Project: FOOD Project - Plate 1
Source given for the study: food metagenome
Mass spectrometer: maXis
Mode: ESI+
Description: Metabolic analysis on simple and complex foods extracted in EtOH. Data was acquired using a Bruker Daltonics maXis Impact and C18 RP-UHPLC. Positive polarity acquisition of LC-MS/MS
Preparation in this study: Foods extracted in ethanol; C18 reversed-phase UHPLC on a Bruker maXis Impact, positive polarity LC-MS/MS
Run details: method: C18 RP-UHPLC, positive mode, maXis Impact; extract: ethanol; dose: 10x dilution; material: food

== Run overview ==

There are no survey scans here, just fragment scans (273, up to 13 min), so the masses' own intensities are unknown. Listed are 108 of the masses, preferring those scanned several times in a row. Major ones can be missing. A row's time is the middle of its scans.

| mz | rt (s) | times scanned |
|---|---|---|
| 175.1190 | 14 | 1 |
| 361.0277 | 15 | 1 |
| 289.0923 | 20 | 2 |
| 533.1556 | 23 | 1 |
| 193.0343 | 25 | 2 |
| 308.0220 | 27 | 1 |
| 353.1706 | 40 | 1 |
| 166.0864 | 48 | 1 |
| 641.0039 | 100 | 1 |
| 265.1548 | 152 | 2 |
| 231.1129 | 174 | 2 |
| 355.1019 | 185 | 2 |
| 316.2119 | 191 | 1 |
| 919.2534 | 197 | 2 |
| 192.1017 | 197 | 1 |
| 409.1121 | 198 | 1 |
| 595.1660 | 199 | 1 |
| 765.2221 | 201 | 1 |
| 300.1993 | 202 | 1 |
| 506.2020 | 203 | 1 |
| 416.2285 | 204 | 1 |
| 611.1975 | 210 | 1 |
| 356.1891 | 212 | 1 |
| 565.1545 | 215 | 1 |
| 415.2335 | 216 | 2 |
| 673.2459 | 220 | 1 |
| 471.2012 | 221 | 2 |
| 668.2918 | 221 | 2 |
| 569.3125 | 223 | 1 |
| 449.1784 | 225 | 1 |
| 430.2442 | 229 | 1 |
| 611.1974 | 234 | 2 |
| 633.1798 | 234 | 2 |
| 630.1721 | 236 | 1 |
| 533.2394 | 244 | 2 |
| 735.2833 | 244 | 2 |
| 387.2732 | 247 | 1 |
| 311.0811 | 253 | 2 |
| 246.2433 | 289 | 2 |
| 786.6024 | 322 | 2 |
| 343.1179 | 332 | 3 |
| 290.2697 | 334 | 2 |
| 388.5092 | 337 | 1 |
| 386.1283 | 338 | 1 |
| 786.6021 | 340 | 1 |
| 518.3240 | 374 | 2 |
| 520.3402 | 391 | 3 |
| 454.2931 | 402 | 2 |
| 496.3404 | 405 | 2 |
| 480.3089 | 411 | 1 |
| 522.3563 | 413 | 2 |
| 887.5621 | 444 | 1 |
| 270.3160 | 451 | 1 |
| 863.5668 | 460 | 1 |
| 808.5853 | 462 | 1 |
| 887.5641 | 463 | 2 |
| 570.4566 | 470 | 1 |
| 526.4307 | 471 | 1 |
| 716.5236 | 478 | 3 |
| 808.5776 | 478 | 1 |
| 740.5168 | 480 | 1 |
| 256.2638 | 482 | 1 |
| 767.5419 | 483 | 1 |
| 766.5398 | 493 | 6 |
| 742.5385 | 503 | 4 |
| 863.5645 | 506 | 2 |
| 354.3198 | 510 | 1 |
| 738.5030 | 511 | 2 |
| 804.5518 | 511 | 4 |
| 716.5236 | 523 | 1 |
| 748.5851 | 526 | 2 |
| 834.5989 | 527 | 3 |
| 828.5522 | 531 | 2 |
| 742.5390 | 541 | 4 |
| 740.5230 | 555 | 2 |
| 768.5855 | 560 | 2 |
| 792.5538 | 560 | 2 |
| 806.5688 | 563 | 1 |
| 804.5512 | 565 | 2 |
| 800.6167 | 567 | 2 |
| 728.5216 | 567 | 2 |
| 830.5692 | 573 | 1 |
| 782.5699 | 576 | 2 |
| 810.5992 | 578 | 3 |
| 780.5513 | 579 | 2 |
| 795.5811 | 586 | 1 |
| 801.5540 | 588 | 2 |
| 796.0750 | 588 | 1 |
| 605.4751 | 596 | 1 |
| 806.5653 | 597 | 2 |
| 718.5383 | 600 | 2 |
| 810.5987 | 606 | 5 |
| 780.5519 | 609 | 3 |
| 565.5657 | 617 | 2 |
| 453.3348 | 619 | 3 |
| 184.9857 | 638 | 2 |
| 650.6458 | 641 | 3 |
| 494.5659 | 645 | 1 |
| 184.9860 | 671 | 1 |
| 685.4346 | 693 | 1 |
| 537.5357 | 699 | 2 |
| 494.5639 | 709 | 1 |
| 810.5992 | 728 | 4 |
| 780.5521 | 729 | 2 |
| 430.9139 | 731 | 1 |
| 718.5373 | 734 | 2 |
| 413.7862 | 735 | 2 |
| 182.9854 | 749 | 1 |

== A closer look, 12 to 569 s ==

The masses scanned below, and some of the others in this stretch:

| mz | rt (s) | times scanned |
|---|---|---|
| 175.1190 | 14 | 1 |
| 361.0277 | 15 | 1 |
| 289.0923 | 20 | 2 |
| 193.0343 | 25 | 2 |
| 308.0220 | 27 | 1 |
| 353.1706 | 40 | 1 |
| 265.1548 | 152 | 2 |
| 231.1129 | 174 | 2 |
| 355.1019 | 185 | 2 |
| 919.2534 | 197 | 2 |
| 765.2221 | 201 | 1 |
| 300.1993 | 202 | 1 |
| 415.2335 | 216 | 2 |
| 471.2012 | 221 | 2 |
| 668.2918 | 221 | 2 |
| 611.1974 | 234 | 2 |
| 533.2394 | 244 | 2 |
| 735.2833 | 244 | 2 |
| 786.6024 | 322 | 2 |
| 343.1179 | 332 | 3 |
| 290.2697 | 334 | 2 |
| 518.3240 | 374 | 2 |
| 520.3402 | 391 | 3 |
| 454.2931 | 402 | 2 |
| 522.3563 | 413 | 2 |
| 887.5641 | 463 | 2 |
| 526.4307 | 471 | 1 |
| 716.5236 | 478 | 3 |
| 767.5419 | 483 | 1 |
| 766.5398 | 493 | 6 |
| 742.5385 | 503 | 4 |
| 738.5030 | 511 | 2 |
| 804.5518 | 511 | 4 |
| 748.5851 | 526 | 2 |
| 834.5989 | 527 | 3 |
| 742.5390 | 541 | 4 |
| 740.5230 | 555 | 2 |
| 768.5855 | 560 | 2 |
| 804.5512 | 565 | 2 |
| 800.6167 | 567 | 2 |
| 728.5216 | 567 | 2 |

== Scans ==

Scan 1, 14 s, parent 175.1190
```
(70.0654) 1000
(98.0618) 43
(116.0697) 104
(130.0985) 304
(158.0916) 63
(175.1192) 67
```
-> [M+H]+ of C6H14N4O2, probably Arginine, NC(N)=NCCCC(N)C(=O)O. (p = 0.85).
Possible structures for C6H14N4O2 [M+H]+ (probability): Arginine, NC(N)=NCCCC(N)C(=O)O 0.85; something else 0.15
Peak formulas, by exact mass: 70.0654 = C4H8N+ loss of C2H7N3O2; 116.0697 = C5H10NO2+ loss of CH5N3; 158.0916 = C6H12N3O2+ loss of NH3; 175.1192 = C6H15N4O2+ precursor

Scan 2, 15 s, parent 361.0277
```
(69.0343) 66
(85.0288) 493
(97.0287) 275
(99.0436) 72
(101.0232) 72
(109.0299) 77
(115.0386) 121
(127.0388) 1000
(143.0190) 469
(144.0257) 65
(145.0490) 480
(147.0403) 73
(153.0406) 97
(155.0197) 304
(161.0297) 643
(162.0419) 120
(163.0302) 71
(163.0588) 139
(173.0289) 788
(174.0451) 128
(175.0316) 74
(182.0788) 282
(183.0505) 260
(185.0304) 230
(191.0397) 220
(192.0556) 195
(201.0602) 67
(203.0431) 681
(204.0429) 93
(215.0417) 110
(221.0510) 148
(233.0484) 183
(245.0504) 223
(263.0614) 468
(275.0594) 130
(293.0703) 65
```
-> Small ions: 127.0388 C6H7O3+, 115.0386 C5H7O3+, 101.0232 C4H5O3+, 99.0436 C5H7O2+, 97.0287 C5H5O2+, 85.0288 C4H5O2+. No confident formula. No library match.

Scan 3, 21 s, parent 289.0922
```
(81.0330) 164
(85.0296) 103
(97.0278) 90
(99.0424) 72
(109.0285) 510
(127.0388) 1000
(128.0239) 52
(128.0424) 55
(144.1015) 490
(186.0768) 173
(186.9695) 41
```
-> The ion is C12H17O8+. This scan alone may not settle the call. (p = 0.93).
Peak formulas, by exact mass: 81.0330 = C5H5O+; 97.0278 = C5H5O2+ loss of C7H12O6; 109.0285 = C6H5O2+ loss of C6H12O6; 127.0388 = C6H7O3+ loss of C6H10O5

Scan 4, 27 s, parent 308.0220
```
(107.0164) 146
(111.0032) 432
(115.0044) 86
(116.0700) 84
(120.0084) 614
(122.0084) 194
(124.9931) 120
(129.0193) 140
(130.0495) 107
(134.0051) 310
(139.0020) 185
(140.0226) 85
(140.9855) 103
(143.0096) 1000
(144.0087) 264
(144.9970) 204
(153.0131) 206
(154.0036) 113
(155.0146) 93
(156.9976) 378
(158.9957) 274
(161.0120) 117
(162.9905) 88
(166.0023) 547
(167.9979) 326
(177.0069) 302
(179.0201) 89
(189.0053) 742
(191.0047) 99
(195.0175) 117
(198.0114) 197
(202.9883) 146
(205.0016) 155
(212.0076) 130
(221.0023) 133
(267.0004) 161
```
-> Probably not a sample metabolite as such: calcium adduct ion, CaC9H15NO6Cl+. (p = 0.65)

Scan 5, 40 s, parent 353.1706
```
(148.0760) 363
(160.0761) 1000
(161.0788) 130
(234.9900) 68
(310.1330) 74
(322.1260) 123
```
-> [M+H]+ of C17H24N2O6; a weak lead is CNCCc1c[nH]c2ccc(OC3OC(CO)C(O)C(O)C3O)cc12 or something close to it. (p = 0.63).
Peak formulas, by exact mass: 148.0760 = C9H10NO+; 160.0761 = C10H10NO+ loss of C7H15NO5

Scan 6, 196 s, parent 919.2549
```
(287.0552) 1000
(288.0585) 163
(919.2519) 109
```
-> [M]+ of C42H47O23; a weak lead is COc1cc(C=CC(=O)OCC2OC(Oc3cc4c(OC5OC(CO)C(O)C(O)C5O)cc(O)cc4[o+]c3-c3ccc(O)c(O)c3)C(OC3OCC(O)C(O)C3O)C(O)C2O)ccc1O or something close to it. (p = 0.52). Likely class: Flavonoids.
Possible structures for C42H47O23 [M]+ (probability): COc1cc(C=CC(=O)OCC2OC(Oc3cc4c(OC5OC(CO)C(O)C(O)C5O)cc(O)cc4[o+]c3-c3ccc(O)c(O)c3)C(OC3OCC(O)C(O)C3O)C(O)C2O)ccc1O 0.14; COc1cc(C=CC(=O)OCC2OC(OCC3OC(Oc4cc5c(O)cc(O)cc5[o+]c4-c4ccc(O)c(O)c4)C(OCC4OC(O)C(O)C4O)C(O)C3O)C(O)C(O)C2O)ccc1O 0.08; Cyanidin 3-xylosyl(feruloylglucosyl)galactoside, COc1cc(C=CC(=O)OCC2OC(OCC3OC(Oc4cc5c(O)cc(O)cc5[o+]c4-c4ccc(O)c(O)c4)C(OC4OCC(O)C(O)C4O)C(O)C3O)C(O)C(O)C2O)ccc1O 0.07; something else 0.71
Peak formulas, by exact mass: 287.0552 = C15H11O6+; 919.2519 = C42H47O23+ precursor

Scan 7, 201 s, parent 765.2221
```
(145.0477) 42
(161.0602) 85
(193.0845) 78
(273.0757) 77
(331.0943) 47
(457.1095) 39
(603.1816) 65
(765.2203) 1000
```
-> Likely formula C33H42O19 ([M+Na]+, ion C33H42NaO19+). (p = 0.73).
Possible structures for C33H42O19 [M+Na]+ (probability): Troxerutin, CC1OC(OCC2OC(Oc3c(-c4ccc(OCCO)c(OCCO)c4)oc4cc(OCCO)cc(O)c4c3=O)C(O)C(O)C2O)C(O)C(O)C1O 0.29; CC1OC(OC2C(Oc3cc(O)c4c(c3)OC(c3ccc(O)cc3)CC4=O)OC(CO)C(O)C2O)C(O)C(O)C1OC1OC(CO)C(O)C(O)C1O 0.10; CC1OC(OCC2OC(Oc3cc(O)c4c(c3)OC(c3ccc(OC5OC(CO)C(O)C(O)C5O)cc3)CC4=O)C(O)C(O)C2O)C(O)C(O)C1O 0.05; CC1OC(OCC2OC(Oc3c(-c4ccc(OCCO)c(O)c4)oc4cc(OCCO)cc(OCCO)c4c3=O)C(O)C(O)C2O)C(O)C(O)C1O 0.04; CC1OC(OC2C(Oc3cc(O)c4c(c3)OC(c3ccc(OC5OC(CO)C(O)C(O)C5O)cc3)CC4=O)OC(CO)C(O)C2O)C(O)C(O)C1O 0.04; something else 0.48
Peak formulas, by exact mass: 145.0477 = C4H10NaO4+; 161.0602 = C10H9O2+; 273.0757 = C15H13O5+; 331.0943 = C19H16NaO4+; 457.1095 = C21H22NaO10+; 765.2203 = C33H42NaO19+ precursor

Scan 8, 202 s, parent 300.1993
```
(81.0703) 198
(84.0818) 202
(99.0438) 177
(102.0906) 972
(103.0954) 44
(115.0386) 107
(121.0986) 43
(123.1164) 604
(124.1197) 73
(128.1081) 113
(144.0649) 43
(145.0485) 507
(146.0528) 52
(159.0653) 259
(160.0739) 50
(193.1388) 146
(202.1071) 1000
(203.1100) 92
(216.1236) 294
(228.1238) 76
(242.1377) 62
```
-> Probably not a sample metabolite as such: magnesium adduct ion, MgC12H31NO4Na+. (p = 0.56)

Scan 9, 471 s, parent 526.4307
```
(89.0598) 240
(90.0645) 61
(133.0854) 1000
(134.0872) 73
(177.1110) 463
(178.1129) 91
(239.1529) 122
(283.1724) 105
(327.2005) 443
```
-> Likely formula C27H56O8 ([M+NH4]+, ion C27H60NO8+). This scan alone may not settle the call. (p = 0.72).
Possible structures for C27H56O8 [M+NH4]+ (probability): CCCCCCCCCCCCCOCCOCCOCCOCCOCCOCCOCCO 0.13; CCCCCCCCCCCC(C)OCCOCCOCCOCCOCCOCCOCCO (in silico) 0.04; something else 0.83
Peak formulas, by exact mass: 327.2005 = C14H31O8+ loss of C13H29N

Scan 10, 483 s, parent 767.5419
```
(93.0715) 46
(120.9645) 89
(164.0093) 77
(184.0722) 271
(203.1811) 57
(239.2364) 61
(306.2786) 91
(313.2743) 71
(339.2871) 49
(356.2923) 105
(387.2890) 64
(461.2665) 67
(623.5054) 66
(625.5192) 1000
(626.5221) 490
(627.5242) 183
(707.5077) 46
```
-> The ion is C43H77NO8P+. What was isolated is the M+1 isotope of that ion. (p = 0.93)

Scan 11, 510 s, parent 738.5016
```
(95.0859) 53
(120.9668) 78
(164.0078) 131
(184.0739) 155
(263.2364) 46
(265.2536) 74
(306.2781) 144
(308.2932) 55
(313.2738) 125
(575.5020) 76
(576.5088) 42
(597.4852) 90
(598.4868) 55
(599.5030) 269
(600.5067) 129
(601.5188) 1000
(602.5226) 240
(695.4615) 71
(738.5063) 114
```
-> Tentative composition C39H74NNaO8P+. (p = 0.86).
Peak formulas, by exact mass: 95.0859 = C7H11+; 164.0078 = C2H8NNaO4P+; 263.2364 = C18H31O+; 306.2781 = C20H36NO+; 308.2932 = C18H39NNaO+; 313.2738 = C19H37O3+; 695.4615 = C37H69NaO8P+ loss of C2H5N; 738.5063 = C39H74NNaO8P+ precursor

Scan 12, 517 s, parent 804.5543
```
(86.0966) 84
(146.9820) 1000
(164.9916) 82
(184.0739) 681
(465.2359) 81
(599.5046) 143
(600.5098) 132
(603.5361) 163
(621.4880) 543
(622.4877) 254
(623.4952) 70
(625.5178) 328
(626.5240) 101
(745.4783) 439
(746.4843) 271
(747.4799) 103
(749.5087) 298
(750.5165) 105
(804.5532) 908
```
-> Tentatively the lipid PC 36:4 (C44H80NO8P, [M+Na]+). (p = 0.59).
Peak formulas, by exact mass: 86.0966 = C5H12N+; 146.9820 = C2H5NaO4P+; 164.9916 = C2H7NaO5P+; 465.2359 = C23H39NaO6P+; 599.5046 = C39H67O4+; 603.5361 = C39H71O4+; 621.4880 = C41H65O4+; 745.4783 = C41H71NaO8P+ loss of C3H9N; 746.4843 = C41H72NaO8P+•; 804.5532 = C44H80NNaO8P+ precursor

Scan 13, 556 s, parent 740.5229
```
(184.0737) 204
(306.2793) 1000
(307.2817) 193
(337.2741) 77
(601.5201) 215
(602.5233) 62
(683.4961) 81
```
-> [M+H]+ of C41H74NO8P; a weak lead is LNAPE 18:2/N-18:2, CCCCCC=CCC=CCCCCCCCC(=O)NCCOP(=O)(O)OCC(O)COC(=O)CCCCCCCC=CCC=CCCCCC or something close to it. (p = 0.59).
Peak formulas, by exact mass: 306.2793 = C20H36NO+; 337.2741 = C21H37O3+; 601.5201 = C39H69O4+ loss of C2H6NO4P

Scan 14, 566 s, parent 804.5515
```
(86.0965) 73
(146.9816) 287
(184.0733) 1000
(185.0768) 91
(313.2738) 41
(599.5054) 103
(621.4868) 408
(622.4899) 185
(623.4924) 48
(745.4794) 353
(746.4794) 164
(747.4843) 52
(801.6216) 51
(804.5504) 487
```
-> The ion is C44H80NNaO8P+. (p = 0.98).
Peak formulas, by exact mass: 86.0965 = C5H12N+; 146.9816 = C2H5NaO4P+; 313.2738 = C19H37O3+; 745.4794 = C41H71NaO8P+ loss of C3H9N; 804.5504 = C44H80NNaO8P+ precursor

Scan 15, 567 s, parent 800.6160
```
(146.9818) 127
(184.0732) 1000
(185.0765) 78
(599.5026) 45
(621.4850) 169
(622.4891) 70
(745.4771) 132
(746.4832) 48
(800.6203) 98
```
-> Likely formula C45H86NO8P ([M+H]+, ion C45H87NO8P+). (p = 0.96).
Peak formulas, by exact mass: 621.4850 = C34H70O7P+ loss of C11H17NO; 800.6203 = C45H87NO8P+ precursor

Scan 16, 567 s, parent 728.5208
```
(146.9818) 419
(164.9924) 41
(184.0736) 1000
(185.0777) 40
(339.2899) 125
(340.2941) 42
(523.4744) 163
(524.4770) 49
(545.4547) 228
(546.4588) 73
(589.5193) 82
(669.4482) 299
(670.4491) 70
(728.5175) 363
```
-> Tentative composition C38H76NNaO8P+. (p = 0.87).
Peak formulas, by exact mass: 146.9818 = C2H5NaO4P+; 164.9924 = C2H7NaO5P+; 339.2899 = C21H39O3+; 523.4744 = C36H61NO+•; 669.4482 = C35H67NaO8P+ loss of C3H9N; 728.5175 = C38H76NNaO8P+ precursor

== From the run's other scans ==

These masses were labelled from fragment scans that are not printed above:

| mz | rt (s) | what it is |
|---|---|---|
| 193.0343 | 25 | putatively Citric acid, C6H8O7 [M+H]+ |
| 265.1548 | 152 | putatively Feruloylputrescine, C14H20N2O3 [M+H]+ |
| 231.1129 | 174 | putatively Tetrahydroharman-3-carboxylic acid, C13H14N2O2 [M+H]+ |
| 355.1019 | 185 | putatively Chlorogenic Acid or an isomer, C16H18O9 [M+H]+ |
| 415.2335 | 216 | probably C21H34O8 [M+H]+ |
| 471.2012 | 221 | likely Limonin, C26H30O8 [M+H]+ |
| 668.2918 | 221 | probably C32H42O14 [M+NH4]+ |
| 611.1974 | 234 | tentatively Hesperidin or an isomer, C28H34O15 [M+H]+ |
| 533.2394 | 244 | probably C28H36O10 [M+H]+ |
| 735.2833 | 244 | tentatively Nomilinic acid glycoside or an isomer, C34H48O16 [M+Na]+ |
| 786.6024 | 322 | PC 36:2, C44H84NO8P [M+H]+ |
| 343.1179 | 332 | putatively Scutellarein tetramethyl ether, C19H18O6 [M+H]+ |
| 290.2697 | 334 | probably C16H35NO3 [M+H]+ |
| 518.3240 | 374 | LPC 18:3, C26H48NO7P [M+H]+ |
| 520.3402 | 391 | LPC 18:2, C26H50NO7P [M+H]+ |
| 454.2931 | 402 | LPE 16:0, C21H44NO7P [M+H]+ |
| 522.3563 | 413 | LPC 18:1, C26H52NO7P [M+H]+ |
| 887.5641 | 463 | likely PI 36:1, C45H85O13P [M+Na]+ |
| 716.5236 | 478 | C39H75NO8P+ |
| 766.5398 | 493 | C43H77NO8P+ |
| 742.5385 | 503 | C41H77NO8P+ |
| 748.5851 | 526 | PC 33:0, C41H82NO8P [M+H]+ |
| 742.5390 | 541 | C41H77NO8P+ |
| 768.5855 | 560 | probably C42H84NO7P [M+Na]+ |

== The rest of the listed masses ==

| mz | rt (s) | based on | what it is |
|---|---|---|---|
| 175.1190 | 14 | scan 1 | likely Arginine, C6H14N4O2 [M+H]+ |
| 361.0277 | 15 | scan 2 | no label |
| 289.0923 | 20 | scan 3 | probably C12H17O8+ |
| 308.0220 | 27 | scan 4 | probably a calcium adduct ion |
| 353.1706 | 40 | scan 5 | tentatively CNCCc1c[nH]c2ccc(OC3OC(CO)C(O)C(O)C3O)cc12 or an isomer, C17H24N2O6 [M+H]+ |
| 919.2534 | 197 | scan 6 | tentatively COc1cc(C=CC(=O)OCC2OC(Oc3cc4c(OC5OC(CO)C(O)C(O)C5O)cc(O)cc4[o+]c3-c3ccc(O)c(O)c3)C(OC3OCC(O)C(O)C3O)C(O)C2O)ccc1O or an isomer, C42H47O23 [M]+ |
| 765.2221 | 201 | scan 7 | probably C33H42O19 [M+Na]+ |
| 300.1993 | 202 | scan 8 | probably a magnesium adduct ion |
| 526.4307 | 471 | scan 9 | probably C27H56O8 [M+NH4]+ |
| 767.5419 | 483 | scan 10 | perhaps an isotope peak of C43H77NO8P+ |
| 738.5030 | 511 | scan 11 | tentatively C39H74NNaO8P+ |
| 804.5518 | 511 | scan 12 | tentatively PC 36:4, C44H80NO8P [M+Na]+ |
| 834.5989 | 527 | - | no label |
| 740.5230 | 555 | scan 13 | tentatively LNAPE 18:2/N-18:2 or an isomer, C41H74NO8P [M+H]+ |
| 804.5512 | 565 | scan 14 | C44H80NNaO8P+ |
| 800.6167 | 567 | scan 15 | probably C45H86NO8P [M+H]+ |
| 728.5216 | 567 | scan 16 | tentatively C38H76NNaO8P+ |